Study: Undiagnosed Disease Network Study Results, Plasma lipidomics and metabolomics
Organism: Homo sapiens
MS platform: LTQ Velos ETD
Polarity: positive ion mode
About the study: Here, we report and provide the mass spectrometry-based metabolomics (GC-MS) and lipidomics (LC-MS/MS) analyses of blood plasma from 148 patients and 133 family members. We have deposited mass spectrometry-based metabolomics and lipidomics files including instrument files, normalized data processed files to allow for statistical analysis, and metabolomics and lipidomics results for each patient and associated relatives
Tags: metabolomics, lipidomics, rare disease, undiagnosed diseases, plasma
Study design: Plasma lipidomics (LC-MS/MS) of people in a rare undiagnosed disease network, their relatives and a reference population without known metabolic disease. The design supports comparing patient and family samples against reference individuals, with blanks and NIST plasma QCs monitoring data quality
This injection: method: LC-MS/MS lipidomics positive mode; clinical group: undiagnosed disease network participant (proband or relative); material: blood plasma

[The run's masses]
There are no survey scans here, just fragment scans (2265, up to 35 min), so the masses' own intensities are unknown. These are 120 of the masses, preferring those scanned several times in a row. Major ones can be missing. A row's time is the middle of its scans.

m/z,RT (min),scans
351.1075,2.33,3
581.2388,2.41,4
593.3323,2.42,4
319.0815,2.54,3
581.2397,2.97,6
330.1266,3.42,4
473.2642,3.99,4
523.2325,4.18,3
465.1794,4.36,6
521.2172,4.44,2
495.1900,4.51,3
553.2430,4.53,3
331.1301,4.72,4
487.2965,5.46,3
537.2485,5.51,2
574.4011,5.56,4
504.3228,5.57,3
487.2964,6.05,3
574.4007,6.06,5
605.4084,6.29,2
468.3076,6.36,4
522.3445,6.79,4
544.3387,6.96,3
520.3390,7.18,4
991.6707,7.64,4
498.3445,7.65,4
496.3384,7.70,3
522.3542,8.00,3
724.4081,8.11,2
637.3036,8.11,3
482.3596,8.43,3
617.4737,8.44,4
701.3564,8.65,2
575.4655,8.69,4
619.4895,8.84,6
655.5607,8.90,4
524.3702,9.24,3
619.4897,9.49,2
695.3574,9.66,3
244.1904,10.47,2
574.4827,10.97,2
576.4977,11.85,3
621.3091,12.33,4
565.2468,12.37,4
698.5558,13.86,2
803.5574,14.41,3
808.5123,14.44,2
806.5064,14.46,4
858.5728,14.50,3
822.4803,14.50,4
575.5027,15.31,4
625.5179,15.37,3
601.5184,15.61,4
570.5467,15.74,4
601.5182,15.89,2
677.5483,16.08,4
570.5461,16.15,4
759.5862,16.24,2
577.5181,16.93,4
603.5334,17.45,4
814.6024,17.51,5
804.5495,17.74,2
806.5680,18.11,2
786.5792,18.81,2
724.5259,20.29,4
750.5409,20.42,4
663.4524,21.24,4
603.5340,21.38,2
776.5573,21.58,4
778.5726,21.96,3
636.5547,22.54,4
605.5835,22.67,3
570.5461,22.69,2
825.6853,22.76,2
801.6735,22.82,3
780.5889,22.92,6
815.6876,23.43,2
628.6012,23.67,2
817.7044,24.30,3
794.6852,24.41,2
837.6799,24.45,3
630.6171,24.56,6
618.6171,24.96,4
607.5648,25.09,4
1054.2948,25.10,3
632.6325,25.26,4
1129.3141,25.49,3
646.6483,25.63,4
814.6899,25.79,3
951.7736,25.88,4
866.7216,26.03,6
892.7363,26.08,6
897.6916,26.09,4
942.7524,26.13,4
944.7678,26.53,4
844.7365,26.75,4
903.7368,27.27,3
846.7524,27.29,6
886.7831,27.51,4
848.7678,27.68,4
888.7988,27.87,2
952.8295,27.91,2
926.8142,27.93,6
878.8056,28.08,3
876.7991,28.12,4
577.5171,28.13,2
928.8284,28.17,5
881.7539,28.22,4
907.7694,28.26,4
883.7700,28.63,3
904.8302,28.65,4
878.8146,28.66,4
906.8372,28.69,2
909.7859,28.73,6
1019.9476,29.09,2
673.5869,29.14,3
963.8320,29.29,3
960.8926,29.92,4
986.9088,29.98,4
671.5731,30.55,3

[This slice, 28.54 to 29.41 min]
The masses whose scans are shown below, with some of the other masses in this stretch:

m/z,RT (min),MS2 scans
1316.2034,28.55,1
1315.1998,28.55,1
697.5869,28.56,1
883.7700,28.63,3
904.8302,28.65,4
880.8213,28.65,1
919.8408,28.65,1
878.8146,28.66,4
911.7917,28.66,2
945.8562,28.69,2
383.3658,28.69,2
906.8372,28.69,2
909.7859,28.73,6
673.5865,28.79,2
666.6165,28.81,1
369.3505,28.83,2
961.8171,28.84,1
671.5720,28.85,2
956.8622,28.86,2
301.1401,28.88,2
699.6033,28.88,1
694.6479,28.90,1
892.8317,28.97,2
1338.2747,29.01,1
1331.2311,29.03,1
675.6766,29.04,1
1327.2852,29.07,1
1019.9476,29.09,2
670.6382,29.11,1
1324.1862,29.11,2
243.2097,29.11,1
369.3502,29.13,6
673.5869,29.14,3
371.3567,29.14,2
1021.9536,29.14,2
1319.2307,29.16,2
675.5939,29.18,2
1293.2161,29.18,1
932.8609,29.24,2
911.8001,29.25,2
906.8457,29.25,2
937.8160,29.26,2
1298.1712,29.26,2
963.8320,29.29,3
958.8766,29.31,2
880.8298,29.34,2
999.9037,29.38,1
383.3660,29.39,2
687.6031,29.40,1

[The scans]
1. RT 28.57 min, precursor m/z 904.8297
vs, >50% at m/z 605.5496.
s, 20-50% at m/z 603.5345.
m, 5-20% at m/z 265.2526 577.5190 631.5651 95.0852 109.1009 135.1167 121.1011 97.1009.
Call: Fragment formulas: 605.5496 C39H73O4+, 603.5345 C39H71O4+, 577.5190 C37H69O4+, 265.2526 C18H33O+. triacylglycerol; TG 54:2; C57H106O6; [M+NH4]+.

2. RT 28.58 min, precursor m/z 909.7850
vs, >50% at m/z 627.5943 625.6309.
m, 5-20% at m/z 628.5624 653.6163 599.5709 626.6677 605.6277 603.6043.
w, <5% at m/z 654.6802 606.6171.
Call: Elutes with scan 1, and together they fit one molecule, C57H106O6, as [M+NH4]+ there and [M+Na]+ here. The ion is then C57H106NaO6+.

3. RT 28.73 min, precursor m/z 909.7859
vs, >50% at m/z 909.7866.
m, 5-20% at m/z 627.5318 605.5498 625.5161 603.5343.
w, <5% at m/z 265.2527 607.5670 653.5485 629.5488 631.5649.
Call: Comes out with scan 1, and together they fit one molecule, C57H106O6, as [M+NH4]+ there and [M+Na]+ here. So this ion is probably C57H106NaO6+.

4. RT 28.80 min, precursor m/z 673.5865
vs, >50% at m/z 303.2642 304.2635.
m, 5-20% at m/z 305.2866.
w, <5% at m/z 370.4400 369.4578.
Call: Best ion formula, uncertain: C47H77O2+. A better scan would help confirm this.

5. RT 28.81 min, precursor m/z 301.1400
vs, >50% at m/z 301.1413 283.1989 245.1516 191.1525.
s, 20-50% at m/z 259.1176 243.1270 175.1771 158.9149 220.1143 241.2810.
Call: Best ion formula, uncertain: C16H22NaO4+. A better scan would help confirm this. Much of the strong signal is not assigned to this ion.

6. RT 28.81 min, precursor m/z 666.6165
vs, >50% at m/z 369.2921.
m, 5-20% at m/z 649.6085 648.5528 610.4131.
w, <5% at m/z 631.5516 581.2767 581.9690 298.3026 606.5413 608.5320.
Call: Best ion formula, uncertain: C45H80NO2+. A better scan would help confirm this. Much of the strong signal is not assigned to this ion.

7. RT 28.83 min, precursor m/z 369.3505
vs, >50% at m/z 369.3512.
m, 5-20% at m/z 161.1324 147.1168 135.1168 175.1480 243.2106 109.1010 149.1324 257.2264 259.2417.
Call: Ion formula C27H45+; adduct and structure open. (p = 1.00) Likely class: Steroids and steroid derivatives.

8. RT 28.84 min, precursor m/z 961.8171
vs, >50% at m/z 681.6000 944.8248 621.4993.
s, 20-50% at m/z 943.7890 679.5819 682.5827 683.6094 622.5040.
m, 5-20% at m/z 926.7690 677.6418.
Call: Ion formula C61H110NaO6+; adduct and structure open. A better scan would help confirm this.

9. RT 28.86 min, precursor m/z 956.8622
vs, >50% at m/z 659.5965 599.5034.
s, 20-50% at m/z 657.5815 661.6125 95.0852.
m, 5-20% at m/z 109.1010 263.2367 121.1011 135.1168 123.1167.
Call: Assigned product ions: 659.5965 C43H79O4+, 657.5815 C43H77O4+, 599.5034 C39H67O4+. Level 3: TG 58:4 | C61H110O6 | [M+NH4]+.

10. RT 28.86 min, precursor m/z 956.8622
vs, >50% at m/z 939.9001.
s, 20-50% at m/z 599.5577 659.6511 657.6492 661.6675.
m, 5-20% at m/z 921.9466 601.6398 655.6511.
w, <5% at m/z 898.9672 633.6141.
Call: Best ion formula, uncertain: C61H114NO6+.

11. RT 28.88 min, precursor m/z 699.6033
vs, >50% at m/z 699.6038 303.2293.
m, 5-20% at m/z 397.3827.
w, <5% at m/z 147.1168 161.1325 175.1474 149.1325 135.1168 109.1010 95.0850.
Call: [M+Na]+ of C47H80O2; probably SE 29:1/18:2, CCCCCC=CCC=CCCCCCCCC(=O)OC1CCC2(C)C(=CCC3C2CCC2(C)C(C(C)CCC(CC)C(C)C)CCC32)C1 or a near isomer. (p = 0.80)

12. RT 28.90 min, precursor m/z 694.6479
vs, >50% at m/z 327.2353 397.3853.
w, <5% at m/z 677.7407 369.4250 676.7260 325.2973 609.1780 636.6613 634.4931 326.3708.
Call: Appears at about the same time as scan 11, and the two masses fit one molecule, C47H80O2, as [M+Na]+ there and [M+NH4]+ here. That would make the ion C47H84NO2+.

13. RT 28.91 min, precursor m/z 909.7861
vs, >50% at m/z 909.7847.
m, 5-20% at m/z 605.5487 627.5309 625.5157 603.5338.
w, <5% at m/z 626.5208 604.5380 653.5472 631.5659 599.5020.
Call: This mass peaks at the same time as that of scan 1, and the two masses fit one molecule, C57H106O6, as [M+NH4]+ there and [M+Na]+ here. The ion is then C57H106NaO6+.

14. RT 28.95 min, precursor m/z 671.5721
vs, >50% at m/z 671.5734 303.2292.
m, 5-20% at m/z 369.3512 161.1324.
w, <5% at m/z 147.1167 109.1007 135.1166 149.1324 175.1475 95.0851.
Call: Assigned product ions: 369.3512 C27H45+, 303.2292 C18H32NaO2+. Tentative: CE 18:2 (C45H76O2, [M+Na]+).

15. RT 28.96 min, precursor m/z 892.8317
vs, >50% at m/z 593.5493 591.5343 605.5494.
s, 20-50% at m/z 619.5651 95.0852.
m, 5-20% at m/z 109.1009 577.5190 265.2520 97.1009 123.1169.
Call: Assigned ions: 619.5651 C40H75O4+, 605.5494 C39H73O4+, 593.5493 C38H73O4+, 591.5343 C38H71O4+, 109.1009 C8H13+, 95.0852 C7H11+. triacylglycerol; TG 53:1; C56H106O6; [M+NH4]+.

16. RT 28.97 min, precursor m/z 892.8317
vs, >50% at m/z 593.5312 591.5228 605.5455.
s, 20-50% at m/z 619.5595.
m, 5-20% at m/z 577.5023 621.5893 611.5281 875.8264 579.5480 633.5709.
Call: Ion formula C56H110NO6+; adduct and structure open.

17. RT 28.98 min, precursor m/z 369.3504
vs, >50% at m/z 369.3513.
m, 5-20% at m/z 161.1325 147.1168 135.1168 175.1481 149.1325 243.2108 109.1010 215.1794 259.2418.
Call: Fragment formulas: 161.1325 C12H17+, 147.1168 C11H15+, 135.1168 C10H15+. Ion formula C27H45+; adduct and structure open. (p = 1.00) Likely class: Steroids and steroid derivatives.

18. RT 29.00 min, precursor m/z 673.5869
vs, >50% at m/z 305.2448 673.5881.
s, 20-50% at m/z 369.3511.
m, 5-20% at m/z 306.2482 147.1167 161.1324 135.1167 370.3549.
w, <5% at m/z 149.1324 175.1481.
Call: Fragments: 369.3511 C27H45+, 305.2448 C18H34NaO2+. Likely formula C45H78O2 ([M+Na]+, ion C45H78NaO2+). (p = 0.97) Likely class: Steroids and steroid derivatives.

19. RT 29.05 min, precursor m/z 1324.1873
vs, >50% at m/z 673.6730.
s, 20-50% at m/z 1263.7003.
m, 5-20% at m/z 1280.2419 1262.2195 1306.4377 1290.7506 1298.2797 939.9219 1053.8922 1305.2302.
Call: Ion formula C90H156NaO4+; adduct and structure open. This ion alone may not settle the call. Much of the strong signal is not assigned to this ion.

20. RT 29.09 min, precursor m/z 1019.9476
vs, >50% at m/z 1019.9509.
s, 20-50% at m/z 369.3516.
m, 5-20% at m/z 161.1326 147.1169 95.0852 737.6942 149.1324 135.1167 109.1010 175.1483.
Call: Likely formula C72H122O2 ([M+H]+, ion C72H123O2+). A better scan would help confirm this. (p = 0.70).
Structure candidates for C72H122O2 [M+H]+, most likely first: CC(C)CCCC(C)C1CCC2C3CC=C4CC(CCCCCCCCC=CCCCCCCCC(=O)OC5CCC6(C)C(=CCC7C6CCC6(C)C(C(C)CCCC(C)C)CCC76)C5)CCC4(C)C3CCC12C, p=0.25; something else, p=0.75

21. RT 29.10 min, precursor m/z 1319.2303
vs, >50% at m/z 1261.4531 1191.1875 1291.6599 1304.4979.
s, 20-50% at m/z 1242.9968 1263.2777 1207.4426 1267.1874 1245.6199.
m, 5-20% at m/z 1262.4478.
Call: Ion formula C90H160NO4+; adduct and structure open. This ion alone may not settle the call. Much of the strong signal is not assigned to this ion.

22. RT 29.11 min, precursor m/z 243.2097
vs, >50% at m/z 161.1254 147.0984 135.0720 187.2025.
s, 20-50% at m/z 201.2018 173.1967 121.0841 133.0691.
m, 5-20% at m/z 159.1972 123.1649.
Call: Ion formula C18H27+; adduct and structure open. A better scan would help confirm this. Much of the strong signal is not assigned to this ion.

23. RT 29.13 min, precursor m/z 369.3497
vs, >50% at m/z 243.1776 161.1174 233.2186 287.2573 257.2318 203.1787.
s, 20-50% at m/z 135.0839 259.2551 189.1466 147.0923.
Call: Ion formula C27H45+; adduct and structure open. A better scan would help confirm this. Much of the strong signal is not assigned to this ion.

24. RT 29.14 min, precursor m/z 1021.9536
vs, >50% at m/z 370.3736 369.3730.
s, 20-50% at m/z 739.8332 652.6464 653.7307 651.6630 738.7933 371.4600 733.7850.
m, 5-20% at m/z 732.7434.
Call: Best ion formula, uncertain: C72H123O2+. The selected precursor is its M+2 isotope peak.

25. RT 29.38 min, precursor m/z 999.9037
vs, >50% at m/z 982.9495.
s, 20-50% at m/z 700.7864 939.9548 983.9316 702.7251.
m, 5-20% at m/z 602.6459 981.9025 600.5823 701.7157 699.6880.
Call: Best ion formula, uncertain: C63H119N2O6+. This ion alone may not settle the call.

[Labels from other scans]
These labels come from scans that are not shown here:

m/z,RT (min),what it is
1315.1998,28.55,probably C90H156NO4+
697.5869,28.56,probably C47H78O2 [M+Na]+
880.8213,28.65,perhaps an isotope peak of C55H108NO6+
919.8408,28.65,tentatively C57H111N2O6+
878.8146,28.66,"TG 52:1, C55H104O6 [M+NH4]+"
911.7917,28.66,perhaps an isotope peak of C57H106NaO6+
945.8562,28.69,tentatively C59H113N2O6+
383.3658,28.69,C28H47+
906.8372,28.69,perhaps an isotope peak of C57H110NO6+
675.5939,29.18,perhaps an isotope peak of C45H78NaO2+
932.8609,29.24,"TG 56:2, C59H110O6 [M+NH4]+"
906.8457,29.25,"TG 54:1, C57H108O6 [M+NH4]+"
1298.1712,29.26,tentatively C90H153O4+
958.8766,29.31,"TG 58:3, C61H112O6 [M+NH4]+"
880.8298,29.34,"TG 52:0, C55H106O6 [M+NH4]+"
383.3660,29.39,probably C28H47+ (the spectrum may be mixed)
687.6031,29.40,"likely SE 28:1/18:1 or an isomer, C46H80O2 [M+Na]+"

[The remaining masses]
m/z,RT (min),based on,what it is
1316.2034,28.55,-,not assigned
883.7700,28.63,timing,probably [M+Na]+ of the molecule that gives 878.8146 (TG 52:1)
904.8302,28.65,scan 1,"TG 54:2, C57H106O6 [M+NH4]+"
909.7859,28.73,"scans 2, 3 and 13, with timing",probably [M+Na]+ of the molecule that gives 904.8302 (TG 54:2)
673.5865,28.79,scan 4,tentatively C47H77O2+
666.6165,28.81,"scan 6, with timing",probably [M+NH4]+ of the molecule that gives 671.5720 (tentatively CE 18:2 or an isomer)
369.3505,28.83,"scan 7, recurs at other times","C27H45+ (perhaps background, or a peak's tail)"
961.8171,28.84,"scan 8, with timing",probably [M+Na]+ of the molecule that gives 956.8622 (TG 58:4)
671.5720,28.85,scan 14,"tentatively CE 18:2 or an isomer, C45H76O2 [M+Na]+"
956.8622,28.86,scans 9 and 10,"TG 58:4, C61H110O6 [M+NH4]+"
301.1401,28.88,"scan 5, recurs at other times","tentatively C16H22NaO4+ (the spectrum may be mixed) (perhaps background, or a peak's tail)"
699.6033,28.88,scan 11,"likely SE 29:1/18:2 or an isomer, C47H80O2 [M+Na]+"
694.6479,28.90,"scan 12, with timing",probably [M+NH4]+ of the molecule that gives 699.6033 (likely SE 29:1/18:2 or an isomer)
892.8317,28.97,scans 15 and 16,"TG 53:1, C56H106O6 [M+NH4]+"
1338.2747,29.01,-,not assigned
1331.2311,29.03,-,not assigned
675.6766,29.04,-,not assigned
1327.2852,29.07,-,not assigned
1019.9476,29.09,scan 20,probably C72H122O2 [M+H]+
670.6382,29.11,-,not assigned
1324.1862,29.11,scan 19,probably C90H156NaO4+ (the spectrum may be mixed)
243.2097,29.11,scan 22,probably C18H27+ (the spectrum may be mixed)
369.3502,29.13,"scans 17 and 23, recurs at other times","C27H45+ (perhaps background, or a peak's tail)"
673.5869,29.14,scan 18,probably C45H78O2 [M+Na]+
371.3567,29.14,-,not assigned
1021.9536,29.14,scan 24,perhaps an isotope peak of C72H123O2+
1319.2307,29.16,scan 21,probably C90H160NO4+ (the spectrum may be mixed)
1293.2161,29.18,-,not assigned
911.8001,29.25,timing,probably [M+Na]+ of the molecule that gives 906.8457 (TG 54:1)
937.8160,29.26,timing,probably [M+Na]+ of the molecule that gives 932.8609 (TG 56:2)
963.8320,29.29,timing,probably [M+Na]+ of the molecule that gives 958.8766 (TG 58:3)
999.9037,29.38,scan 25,tentatively C63H119N2O6+

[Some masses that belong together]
- At 28.65 min, 2 masses probably come from one molecule, TG 54:2 (C57H106O6): 904.8302 [M+NH4]+ and 909.7859 [M+Na]+.
- At 28.66 min, 2 masses probably come from one molecule, TG 52:1 (C55H104O6): 878.8146 [M+NH4]+ and 883.7700 [M+Na]+.
- At 28.85 min, 2 masses probably come from one molecule, tentatively CE 18:2 or an isomer (C45H76O2): 671.5720 [M+Na]+ and 666.6165 [M+NH4]+.
- At 28.86 min, 2 masses probably come from one molecule, TG 58:4 (C61H110O6): 956.8622 [M+NH4]+ and 961.8171 [M+Na]+.
- At 28.88 min, 2 masses probably come from one molecule, likely SE 29:1/18:2 or an isomer (C47H80O2): 699.6033 [M+Na]+ and 694.6479 [M+NH4]+.
- At 29.24 min, 2 masses probably come from one molecule, TG 56:2 (C59H110O6): 932.8609 [M+NH4]+ and 937.8160 [M+Na]+.
- At 29.25 min, 2 masses probably come from one molecule, TG 54:1 (C57H108O6): 906.8457 [M+NH4]+ and 911.8001 [M+Na]+.
- At 29.31 min, 2 masses probably come from one molecule, TG 58:3 (C61H112O6): 958.8766 [M+NH4]+ and 963.8320 [M+Na]+.